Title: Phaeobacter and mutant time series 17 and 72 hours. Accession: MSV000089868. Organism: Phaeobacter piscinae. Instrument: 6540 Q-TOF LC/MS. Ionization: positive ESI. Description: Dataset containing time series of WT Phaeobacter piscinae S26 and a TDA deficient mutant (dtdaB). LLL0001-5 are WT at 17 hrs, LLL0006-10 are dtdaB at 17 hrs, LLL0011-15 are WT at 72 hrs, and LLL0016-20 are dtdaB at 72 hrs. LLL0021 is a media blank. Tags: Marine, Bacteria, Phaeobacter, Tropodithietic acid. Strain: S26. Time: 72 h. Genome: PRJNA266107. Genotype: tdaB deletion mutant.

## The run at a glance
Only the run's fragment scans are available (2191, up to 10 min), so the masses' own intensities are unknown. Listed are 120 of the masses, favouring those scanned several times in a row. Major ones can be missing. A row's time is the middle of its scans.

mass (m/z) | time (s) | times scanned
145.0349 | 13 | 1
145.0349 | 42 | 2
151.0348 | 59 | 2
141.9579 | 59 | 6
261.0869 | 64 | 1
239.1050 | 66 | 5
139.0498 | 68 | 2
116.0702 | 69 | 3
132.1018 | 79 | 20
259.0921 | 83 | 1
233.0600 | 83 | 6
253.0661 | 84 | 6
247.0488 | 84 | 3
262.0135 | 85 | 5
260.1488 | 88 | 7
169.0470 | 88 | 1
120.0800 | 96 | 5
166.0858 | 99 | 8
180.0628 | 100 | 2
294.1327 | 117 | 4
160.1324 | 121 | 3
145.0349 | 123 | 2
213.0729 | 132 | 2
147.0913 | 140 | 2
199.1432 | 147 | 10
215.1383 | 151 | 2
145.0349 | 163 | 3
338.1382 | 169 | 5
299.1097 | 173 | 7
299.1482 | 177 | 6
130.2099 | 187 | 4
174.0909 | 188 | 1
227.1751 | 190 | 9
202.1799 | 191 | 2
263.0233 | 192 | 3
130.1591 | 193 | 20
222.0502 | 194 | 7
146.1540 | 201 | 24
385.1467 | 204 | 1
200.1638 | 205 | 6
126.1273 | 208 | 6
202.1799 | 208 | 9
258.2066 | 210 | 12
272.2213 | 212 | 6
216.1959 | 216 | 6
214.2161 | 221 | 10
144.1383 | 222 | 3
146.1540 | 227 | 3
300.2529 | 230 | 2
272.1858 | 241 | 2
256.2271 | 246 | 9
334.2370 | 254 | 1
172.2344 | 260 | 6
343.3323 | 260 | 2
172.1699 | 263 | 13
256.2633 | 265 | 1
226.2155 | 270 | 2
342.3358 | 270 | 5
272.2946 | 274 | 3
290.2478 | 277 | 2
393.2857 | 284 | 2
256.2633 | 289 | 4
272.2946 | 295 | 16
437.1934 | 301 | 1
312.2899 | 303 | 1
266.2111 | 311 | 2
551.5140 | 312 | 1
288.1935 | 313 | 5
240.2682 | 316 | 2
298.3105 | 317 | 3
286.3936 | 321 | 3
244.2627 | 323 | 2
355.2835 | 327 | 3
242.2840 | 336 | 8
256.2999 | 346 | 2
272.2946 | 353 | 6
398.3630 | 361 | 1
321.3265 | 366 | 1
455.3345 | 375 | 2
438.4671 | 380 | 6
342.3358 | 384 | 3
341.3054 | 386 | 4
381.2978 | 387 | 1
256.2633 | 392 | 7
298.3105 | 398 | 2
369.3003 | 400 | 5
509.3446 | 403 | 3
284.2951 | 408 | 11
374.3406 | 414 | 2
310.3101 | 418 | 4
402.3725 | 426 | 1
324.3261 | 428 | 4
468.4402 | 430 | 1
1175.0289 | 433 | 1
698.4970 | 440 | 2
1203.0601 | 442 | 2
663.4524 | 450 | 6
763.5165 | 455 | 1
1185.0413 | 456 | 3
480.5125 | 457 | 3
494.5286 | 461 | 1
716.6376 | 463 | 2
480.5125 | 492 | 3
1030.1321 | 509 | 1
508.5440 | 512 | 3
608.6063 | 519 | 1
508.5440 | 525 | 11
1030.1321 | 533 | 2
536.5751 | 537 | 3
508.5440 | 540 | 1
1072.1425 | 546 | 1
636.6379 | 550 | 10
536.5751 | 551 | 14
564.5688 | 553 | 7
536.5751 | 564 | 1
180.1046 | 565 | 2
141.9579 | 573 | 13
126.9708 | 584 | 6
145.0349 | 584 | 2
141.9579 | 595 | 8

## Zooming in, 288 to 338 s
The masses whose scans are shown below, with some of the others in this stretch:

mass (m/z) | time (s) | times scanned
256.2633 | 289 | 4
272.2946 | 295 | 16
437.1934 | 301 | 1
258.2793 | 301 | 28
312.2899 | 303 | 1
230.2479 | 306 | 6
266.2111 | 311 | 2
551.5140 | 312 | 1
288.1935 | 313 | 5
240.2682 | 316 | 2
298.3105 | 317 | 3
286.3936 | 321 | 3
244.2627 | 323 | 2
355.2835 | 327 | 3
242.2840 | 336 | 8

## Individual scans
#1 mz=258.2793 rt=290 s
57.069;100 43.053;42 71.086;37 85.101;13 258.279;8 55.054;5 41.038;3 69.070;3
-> The ion is C16H36NO+. (p = 0.99).
Peak formulas, by exact mass: 43.053 C3H7+ | 55.054 C4H7+ | 57.069 C4H9+ | 71.086 C5H11+ loss of C11H25NO | 85.101 C6H13+ loss of C10H23NO | 258.279 C16H36NO+ precursor

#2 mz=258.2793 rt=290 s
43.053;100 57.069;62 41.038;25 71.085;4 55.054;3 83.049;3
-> The ion is C16H36NO+. (p = 0.96).
Peak formulas, by exact mass: 41.038 C3H5+ | 43.053 C3H7+ | 57.069 C4H9+

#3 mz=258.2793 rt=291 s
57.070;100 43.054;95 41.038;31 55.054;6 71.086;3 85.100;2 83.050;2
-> The ion is C16H36NO+. (p = 0.96).
Peak formulas, by exact mass: 41.038 C3H5+ | 43.054 C3H7+ | 55.054 C4H7+ | 57.070 C4H9+

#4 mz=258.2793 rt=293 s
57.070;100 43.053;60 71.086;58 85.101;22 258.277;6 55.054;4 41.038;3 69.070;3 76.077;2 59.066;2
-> The ion is C16H36NO+. (p = 0.99).
Peak formulas, by exact mass: 43.053 C3H7+ | 57.070 C4H9+ | 71.086 C5H11+ loss of C11H25NO | 85.101 C6H13+ loss of C10H23NO | 258.277 C16H36NO+ precursor

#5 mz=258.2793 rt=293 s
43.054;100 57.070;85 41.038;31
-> The ion is C16H36NO+. (p = 0.96).
Peak formulas, by exact mass: 41.038 C3H5+ | 43.054 C3H7+ | 57.070 C4H9+

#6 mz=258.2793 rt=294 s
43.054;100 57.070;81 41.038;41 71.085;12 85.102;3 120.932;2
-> The ion is C16H36NO+. (p = 0.96).
Peak formulas, by exact mass: 41.038 C3H5+ | 43.054 C3H7+ | 57.070 C4H9+ | 71.085 C5H11+ loss of C11H25NO

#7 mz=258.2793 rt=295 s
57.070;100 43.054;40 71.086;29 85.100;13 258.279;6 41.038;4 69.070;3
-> The ion is C16H36NO+. (p = 0.99).
Peak formulas, by exact mass: 43.054 C3H7+ | 57.070 C4H9+ | 71.086 C5H11+ loss of C11H25NO | 85.100 C6H13+ loss of C10H23NO | 258.279 C16H36NO+ precursor

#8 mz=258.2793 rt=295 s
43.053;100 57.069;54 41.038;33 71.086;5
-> The ion is C16H36NO+. (p = 0.96).
Peak formulas, by exact mass: 41.038 C3H5+ | 43.053 C3H7+ | 57.069 C4H9+ | 71.086 C5H11+ loss of C11H25NO

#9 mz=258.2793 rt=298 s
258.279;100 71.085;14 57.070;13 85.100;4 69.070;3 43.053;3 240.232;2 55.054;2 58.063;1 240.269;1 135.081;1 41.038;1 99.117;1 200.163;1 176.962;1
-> The ion is C16H36NO+. (p = 1.00).
Peak formulas, by exact mass: 41.038 C3H5+ | 43.053 C3H7+ | 55.054 C4H7+ | 57.070 C4H9+ | 69.070 C5H9+ | 71.085 C5H11+ loss of C11H25NO | 85.100 C6H13+ loss of C10H23NO | 99.117 C7H15+ loss of C9H21NO | 240.269 C16H34N+ loss of H2O | 258.279 C16H36NO+ precursor

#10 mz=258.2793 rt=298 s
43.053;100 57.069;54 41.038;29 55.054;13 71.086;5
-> The ion is C16H36NO+. (p = 0.96).
Peak formulas, by exact mass: 41.038 C3H5+ | 43.053 C3H7+ | 55.054 C4H7+ | 57.069 C4H9+ | 71.086 C5H11+ loss of C11H25NO

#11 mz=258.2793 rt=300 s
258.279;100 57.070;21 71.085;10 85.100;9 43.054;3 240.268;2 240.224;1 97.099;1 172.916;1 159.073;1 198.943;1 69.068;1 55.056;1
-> Ion C16H36NO+, likely [M+H]+ of C16H35NO; structure open. (p = 0.97).
Peak formulas, by exact mass: 43.054 C3H7+ | 57.070 C4H9+ | 71.085 C5H11+ loss of C11H25NO | 85.100 C6H13+ loss of C10H23NO | 240.268 C16H34N+ loss of H2O | 258.279 C16H36NO+ precursor

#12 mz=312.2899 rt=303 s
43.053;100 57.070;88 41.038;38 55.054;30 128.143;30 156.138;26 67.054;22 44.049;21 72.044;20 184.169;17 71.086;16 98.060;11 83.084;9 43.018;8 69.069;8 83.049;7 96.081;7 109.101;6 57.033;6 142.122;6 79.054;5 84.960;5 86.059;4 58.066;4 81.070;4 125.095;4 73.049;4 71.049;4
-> Formula candidates: C19H38NO2+ 0.75. Under C19H38NO2+: peaks explained: 184.169 C11H22NO+, 156.138 C9H18NO+, 142.122 C8H16NO+, 128.143 C8H18N+, 109.101 C8H13+, 98.060 C5H8NO+, 96.081 C6H10N+, 83.084 C6H11+, 83.049 C5H7O+, 79.054 C6H7+, 72.044 C3H6NO+, 71.086 C5H11+, 69.069 C5H9+, 67.054 C5H7+, 57.070 C4H9+, 57.033 C3H5O+, 55.054 C4H7+, 44.049 C2H6N+, 43.053 C3H7+, 43.018 C2H3O+, 41.038 C3H5+. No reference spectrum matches.

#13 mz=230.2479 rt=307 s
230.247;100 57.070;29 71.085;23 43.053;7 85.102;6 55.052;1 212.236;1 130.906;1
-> The ion is C14H32NO+. (p = 1.00).
Peak formulas, by exact mass: 43.053 C3H7+ loss of C11H25NO | 57.070 C4H9+ loss of C10H23NO | 71.085 C5H11+ loss of C9H21NO | 85.102 C6H13+ loss of C8H19NO | 230.247 C14H32NO+ precursor

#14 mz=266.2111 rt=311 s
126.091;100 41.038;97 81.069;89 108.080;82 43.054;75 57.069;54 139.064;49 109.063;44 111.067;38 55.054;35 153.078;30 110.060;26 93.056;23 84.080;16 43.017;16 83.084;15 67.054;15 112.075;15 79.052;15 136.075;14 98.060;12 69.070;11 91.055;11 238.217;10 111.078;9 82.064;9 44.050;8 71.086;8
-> Ion C16H28NO2+, likely [M+H]+ of C16H27NO2; structure open. (p = 0.98).
Peak formulas, by exact mass: 41.038 C3H5+ | 43.017 C2H3O+ | 43.054 C3H7+ | 44.050 C2H6N+ | 55.054 C4H7+ | 57.069 C4H9+ | 67.054 C5H7+ loss of C11H21NO2 | 69.070 C5H9+ loss of C11H19NO2 | 71.086 C5H11+ loss of C11H17NO2 | 81.069 C6H9+ loss of C10H19NO2 | 83.084 C6H11+ loss of C10H17NO2 | 84.080 C5H10N+ loss of C11H18O2 | 93.056 C6H7N+• | 98.060 C5H8NO+ loss of C11H20O | 108.080 C7H10N+ loss of C9H18O2 | 110.060 C6H8NO+ loss of C10H20O | 112.075 C6H10NO+ loss of C10H18O | 126.091 C7H12NO+ loss of C9H16O | 136.075 C8H10NO+ loss of C8H18O | 139.064 C7H9NO2+• | 153.078 C8H11NO2+• | 238.217 C15H28NO+ loss of CO

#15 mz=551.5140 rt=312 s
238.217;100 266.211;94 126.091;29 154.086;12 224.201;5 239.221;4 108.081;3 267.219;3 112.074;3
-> Formula candidates: C34H67N2O3+ 0.75. The first would be C34H66N2O3 as [M+H]+. Under C34H67N2O3+: peaks explained: 266.211 C16H28NO2+, 238.217 C15H28NO+, 224.201 C14H26NO+, 154.086 C8H12NO2+, 126.091 C7H12NO+. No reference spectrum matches.

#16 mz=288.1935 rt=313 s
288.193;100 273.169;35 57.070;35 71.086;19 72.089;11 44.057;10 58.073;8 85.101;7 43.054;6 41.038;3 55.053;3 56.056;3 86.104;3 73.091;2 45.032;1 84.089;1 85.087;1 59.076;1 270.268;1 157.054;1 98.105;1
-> Comes out with scan 14, and the two masses fit one molecule, C16H27NO2, as [M+H]+ there and [M+Na]+ here. So this ion is probably C16H27NNaO2+.
Peak formulas, by exact mass: 41.038 C3H5+ | 43.054 C3H7+ | 45.032 C2H5O+ | 55.053 C4H7+ | 57.070 C4H9+ | 71.086 C5H11+ | 85.101 C6H13+ | 273.169 C15H24NNaO2+• | 288.193 C16H27NNaO2+ precursor

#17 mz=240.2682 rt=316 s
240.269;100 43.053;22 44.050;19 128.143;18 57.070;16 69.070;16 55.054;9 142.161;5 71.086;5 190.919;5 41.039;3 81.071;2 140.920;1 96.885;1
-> Ion C16H34N+, likely [M+H]+ of C16H33N; structure open. (p = 0.86).
Peak formulas, by exact mass: 41.039 C3H5+ loss of C13H29N | 43.053 C3H7+ loss of C13H27N | 44.050 C2H6N+ loss of C14H28 | 55.054 C4H7+ loss of C12H27N | 57.070 C4H9+ loss of C12H25N | 69.070 C5H9+ loss of C11H25N | 71.086 C5H11+ loss of C11H23N | 81.071 C6H9+ | 128.143 C8H18N+ loss of C8H16 | 240.269 C16H34N+ precursor

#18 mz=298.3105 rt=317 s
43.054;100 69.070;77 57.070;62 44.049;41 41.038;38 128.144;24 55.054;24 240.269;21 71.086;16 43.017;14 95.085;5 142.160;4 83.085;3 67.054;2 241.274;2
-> Ion C19H40NO+, likely [M+H]+ of C19H39NO; structure open. (p = 0.94).
Peak formulas, by exact mass: 41.038 C3H5+ | 43.017 C2H3O+ | 43.054 C3H7+ | 44.049 C2H6N+ | 55.054 C4H7+ | 57.070 C4H9+ | 69.070 C5H9+ | 71.086 C5H11+ | 95.085 C7H11+ | 128.144 C8H18N+ loss of C11H22O | 240.269 C16H34N+ loss of C3H6O

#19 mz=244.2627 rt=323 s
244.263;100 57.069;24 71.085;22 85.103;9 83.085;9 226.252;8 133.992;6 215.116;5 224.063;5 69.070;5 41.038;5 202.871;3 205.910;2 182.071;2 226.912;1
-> Ion C15H34NO+, likely [M+H]+ of C15H33NO; structure open. (p = 0.88).
Peak formulas, by exact mass: 41.038 C3H5+ | 57.069 C4H9+ loss of C11H25NO | 69.070 C5H9+ | 71.085 C5H11+ loss of C10H23NO | 83.085 C6H11+ | 226.252 C15H32N+ loss of H2O | 244.263 C15H34NO+ precursor

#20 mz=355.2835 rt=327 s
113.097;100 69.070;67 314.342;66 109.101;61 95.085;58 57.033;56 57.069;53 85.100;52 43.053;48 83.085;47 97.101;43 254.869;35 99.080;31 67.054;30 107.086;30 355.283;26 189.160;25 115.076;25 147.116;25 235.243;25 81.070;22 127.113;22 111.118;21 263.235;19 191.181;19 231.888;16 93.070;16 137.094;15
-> Best ion formula, uncertain: C21H39O4+. (p = 0.89).
Peak formulas, by exact mass: 43.053 C3H7+ | 57.033 C3H5O+ | 57.069 C4H9+ | 67.054 C5H7+ | 69.070 C5H9+ | 81.070 C6H9+ | 83.085 C6H11+ | 85.100 C6H13+ | 93.070 C7H9+ | 95.085 C7H11+ | 97.101 C7H13+ | 99.080 C6H11O+ | 107.086 C8H11+ | 109.101 C8H13+ | 111.118 C8H15+ | 113.097 C7H13O+ | 115.076 C6H11O2+ | 127.113 C8H15O+ | 147.116 C11H15+ | 235.243 C17H31+ loss of C4H8O4 | 263.235 C18H31O+ loss of C3H8O3 | 355.283 C21H39O4+ precursor

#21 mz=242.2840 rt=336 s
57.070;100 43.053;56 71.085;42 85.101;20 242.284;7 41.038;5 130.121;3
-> The ion is C16H36N+. (p = 1.00). Likely class: Organonitrogen compounds.
Peak formulas, by exact mass: 41.038 C3H5+ | 43.053 C3H7+ loss of C13H29N | 57.070 C4H9+ loss of C12H27N | 71.085 C5H11+ loss of C11H25N | 85.101 C6H13+ loss of C10H23N | 242.284 C16H36N+ precursor

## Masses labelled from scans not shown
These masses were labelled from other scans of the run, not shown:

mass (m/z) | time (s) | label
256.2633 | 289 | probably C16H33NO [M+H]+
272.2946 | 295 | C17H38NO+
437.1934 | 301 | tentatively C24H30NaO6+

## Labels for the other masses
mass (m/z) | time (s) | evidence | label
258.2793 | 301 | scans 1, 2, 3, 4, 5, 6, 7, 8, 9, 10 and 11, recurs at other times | probably C16H35NO [M+H]+ (perhaps background, or a peak's tail)
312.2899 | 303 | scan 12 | not assigned
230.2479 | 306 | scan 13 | C14H32NO+
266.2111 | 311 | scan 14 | probably C16H27NO2 [M+H]+
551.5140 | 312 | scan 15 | not assigned
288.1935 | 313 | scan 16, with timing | probably [M+Na]+ of the molecule that gives 266.2111 (C16H27NO2)
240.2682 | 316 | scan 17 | probably C16H33N [M+H]+
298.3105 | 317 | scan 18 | probably C19H39NO [M+H]+
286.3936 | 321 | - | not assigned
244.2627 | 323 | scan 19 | probably C15H33NO [M+H]+
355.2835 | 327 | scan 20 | tentatively C21H39O4+
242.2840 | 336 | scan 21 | C16H36N+

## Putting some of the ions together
- At 311 s, 2 masses probably come from one molecule, C16H27NO2: 266.2111 [M+H]+ and 288.1935 [M+Na]+.